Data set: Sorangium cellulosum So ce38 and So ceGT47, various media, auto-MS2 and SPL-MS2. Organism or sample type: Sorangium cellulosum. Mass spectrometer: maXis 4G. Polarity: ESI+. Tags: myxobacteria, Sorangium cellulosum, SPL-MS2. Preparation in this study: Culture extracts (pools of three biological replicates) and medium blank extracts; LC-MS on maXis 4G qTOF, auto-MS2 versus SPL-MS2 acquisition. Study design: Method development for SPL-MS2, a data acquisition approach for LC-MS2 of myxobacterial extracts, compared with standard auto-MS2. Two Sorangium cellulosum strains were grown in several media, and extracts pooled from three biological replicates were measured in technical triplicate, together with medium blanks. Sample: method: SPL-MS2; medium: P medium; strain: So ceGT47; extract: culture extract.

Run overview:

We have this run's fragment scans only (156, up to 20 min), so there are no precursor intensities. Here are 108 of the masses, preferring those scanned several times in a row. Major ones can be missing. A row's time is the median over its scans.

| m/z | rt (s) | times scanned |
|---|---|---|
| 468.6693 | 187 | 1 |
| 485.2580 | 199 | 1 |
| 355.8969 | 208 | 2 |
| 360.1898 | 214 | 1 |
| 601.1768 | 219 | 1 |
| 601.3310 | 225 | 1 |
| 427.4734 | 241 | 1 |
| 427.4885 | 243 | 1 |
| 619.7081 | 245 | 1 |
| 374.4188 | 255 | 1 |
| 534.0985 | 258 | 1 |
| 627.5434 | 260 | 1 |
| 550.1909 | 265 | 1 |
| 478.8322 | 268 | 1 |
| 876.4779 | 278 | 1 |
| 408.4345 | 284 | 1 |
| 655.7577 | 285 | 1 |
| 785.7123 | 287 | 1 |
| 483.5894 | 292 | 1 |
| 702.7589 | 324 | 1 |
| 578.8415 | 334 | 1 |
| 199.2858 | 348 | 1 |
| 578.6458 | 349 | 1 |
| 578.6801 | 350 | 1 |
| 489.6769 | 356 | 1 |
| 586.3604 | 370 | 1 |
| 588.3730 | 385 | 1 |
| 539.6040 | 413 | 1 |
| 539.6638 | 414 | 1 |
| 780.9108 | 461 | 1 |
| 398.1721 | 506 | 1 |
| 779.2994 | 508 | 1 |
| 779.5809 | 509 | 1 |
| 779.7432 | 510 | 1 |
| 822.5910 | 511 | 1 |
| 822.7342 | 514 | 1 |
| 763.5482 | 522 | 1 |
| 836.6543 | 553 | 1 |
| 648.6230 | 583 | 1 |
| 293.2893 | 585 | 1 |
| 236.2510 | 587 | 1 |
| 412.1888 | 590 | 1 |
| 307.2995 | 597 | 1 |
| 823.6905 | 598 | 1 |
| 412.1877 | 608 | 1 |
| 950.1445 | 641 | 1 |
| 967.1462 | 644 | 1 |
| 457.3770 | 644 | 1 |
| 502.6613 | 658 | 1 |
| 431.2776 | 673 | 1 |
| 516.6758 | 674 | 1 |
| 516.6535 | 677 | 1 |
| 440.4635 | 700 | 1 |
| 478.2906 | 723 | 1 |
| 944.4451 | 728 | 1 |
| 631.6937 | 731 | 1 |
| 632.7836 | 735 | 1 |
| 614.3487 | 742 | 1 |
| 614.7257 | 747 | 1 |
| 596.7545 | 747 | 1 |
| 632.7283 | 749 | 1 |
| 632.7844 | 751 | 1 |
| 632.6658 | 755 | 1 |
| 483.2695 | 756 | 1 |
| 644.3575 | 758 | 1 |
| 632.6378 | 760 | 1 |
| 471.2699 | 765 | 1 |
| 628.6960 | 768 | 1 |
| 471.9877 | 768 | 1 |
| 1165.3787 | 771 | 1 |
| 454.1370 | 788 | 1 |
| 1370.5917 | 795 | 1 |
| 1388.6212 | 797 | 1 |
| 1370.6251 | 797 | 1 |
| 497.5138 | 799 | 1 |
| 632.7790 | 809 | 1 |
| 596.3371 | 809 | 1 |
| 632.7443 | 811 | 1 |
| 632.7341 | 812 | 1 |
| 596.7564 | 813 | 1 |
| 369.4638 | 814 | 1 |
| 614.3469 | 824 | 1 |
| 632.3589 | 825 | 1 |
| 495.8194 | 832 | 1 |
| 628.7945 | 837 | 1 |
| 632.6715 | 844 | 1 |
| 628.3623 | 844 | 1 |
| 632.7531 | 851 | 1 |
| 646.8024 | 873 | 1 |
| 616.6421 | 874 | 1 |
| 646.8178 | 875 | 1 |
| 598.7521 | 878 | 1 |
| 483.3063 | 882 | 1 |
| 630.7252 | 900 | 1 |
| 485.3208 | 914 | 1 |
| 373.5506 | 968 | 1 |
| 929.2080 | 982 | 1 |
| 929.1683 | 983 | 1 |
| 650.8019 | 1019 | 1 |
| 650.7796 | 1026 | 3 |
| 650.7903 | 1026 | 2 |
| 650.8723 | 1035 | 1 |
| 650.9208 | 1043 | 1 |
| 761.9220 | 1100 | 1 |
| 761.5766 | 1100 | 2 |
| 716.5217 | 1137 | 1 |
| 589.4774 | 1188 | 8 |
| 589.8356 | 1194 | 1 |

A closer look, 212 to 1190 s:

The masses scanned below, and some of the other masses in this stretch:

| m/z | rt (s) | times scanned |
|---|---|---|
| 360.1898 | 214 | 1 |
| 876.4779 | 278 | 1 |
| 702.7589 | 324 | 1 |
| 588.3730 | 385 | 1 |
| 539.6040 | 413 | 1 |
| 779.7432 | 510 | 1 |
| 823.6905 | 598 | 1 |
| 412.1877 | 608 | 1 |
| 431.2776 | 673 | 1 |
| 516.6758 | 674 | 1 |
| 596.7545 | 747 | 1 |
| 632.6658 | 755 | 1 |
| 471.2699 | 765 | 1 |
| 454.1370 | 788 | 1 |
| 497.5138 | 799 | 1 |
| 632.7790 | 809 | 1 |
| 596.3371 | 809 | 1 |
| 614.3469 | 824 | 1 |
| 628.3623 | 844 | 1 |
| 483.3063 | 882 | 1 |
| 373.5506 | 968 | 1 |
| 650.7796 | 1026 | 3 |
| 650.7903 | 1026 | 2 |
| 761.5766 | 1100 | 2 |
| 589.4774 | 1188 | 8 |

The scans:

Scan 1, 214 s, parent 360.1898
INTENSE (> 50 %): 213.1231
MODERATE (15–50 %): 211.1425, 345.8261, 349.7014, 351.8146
Ion formula probably C19H26N3O4+.
Ranked candidates for C19H25N3O4 [M+H]+: Phe-Pro-Pro, NC(Cc1ccccc1)C(=O)N1CCCC1C(=O)N1CCCC1C(=O)O, p=0.11 | other, p=0.89
Peaks: m/z 213.1231 C10H17N2O3+ (loss of C9H9NO) | m/z 211.1425 C11H19N2O2+ (loss of C8H7NO2)

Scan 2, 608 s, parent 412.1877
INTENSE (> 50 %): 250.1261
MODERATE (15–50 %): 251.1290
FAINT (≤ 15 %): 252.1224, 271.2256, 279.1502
Tentatively CC(C)CCCCCc1nc(CCC(=O)N=CC(=O)NC(CO)C(=O)O)cs1 or a related isomer (C19H29N3O5S, [M+H]+).
Ranked candidates for C19H29N3O5S [M+H]+: CC(C)CCCCCc1nc(CCC(=O)N=CC(=O)NC(CO)C(=O)O)cs1, p=0.40 | other, p=0.60
Peaks: m/z 279.1502 C18H19N2O+ | m/z 252.1224 C13H18NO4+ (loss of C6H12N2OS) | m/z 250.1261 C14H20NOS+ (loss of C5H10N2O4)

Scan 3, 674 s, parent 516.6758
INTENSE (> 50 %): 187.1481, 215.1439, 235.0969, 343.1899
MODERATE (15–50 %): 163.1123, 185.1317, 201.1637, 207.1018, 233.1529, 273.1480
Small ions: 163.1123 C11H15O+. No confident formula. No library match.

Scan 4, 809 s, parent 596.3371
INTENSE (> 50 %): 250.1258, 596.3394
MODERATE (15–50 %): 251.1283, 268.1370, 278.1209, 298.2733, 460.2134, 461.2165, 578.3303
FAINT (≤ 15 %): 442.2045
Mass differences fit H2O to 578.3303. No confident formula. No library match.

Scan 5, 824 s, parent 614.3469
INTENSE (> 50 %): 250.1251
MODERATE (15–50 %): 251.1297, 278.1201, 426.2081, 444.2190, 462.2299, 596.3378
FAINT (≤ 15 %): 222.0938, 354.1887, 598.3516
Ion formula probably C35H52NO6S+.
Ranked candidates for C35H53NO7S [M+H-H2O]+: Thuggacin B, CC=C(C)C=C(C)C(O)C(C)C(O)C1OC(=O)C(CCCCCC)=Cc2csc(n2)C(C)C(O)CC(O)C=CC=CCC1O, p=0.24 | Thuggacin A, CC=C(C)C=C(C)C(O)C(C)C(O)C(O)C1CC=CC=CC(O)CC(O)C(C)c2nc(cs2)C=C(CCCCCC)C(=O)O1, p=0.19 | other, p=0.57
Peaks: m/z 596.3378 C35H50NO5S+ (loss of H2O) | m/z 462.2299 C25H36NO5S+ (loss of C10H16O) | m/z 444.2190 C25H34NO4S+ (loss of C10H18O2) | m/z 426.2081 C25H32NO3S+ (loss of C10H20O3) | m/z 278.1201 C15H20NO2S+ | m/z 250.1251 C14H20NOS+ | m/z 222.0938 C12H16NOS+

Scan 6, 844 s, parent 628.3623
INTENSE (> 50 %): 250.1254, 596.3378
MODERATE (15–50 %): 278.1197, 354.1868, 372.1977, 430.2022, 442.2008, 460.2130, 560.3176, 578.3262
Mass differences fit CH4O to 596.3378. No confident formula. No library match.

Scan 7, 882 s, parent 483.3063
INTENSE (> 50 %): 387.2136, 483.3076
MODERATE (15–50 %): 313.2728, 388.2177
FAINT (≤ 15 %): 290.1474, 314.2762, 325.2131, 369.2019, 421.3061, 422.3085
Candidate ion formulas, none certain: C25H43N2O7+, score 0.17. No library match.

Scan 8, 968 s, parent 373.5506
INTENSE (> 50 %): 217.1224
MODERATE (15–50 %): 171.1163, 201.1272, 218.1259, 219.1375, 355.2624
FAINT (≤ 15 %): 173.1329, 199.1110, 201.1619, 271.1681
Small ions: 173.1329 C13H17+. No confident formula. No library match.

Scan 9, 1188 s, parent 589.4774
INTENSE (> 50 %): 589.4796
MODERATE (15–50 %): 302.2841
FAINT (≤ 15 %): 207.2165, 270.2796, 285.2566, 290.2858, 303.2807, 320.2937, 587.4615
Candidate ion formulas, none certain: C32H65N2O7+, score 0.23. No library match.

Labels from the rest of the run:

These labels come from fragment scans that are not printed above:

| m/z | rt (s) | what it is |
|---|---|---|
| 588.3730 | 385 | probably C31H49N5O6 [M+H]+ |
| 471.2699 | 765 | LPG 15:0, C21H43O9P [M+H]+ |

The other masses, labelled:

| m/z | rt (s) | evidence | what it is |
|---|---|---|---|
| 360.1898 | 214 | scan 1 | tentatively C19H26N3O4+ |
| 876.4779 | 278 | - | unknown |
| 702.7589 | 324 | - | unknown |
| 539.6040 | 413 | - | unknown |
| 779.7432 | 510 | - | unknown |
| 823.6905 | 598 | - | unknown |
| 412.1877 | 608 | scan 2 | tentatively CC(C)CCCCCc1nc(CCC(=O)N=CC(=O)NC(CO)C(=O)O)cs1 or an isomer, C19H29N3O5S [M+H]+ |
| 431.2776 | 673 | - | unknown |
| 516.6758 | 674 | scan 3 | unknown |
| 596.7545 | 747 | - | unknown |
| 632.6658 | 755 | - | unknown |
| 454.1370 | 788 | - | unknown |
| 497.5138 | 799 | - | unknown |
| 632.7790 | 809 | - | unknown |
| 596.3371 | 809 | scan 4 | unknown |
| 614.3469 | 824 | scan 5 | tentatively C35H52NO6S+ |
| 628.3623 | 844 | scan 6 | unknown |
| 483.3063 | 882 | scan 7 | unknown |
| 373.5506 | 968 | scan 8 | unknown |
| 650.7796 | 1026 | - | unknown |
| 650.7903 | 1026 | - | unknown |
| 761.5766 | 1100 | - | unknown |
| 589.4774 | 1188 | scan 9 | unknown |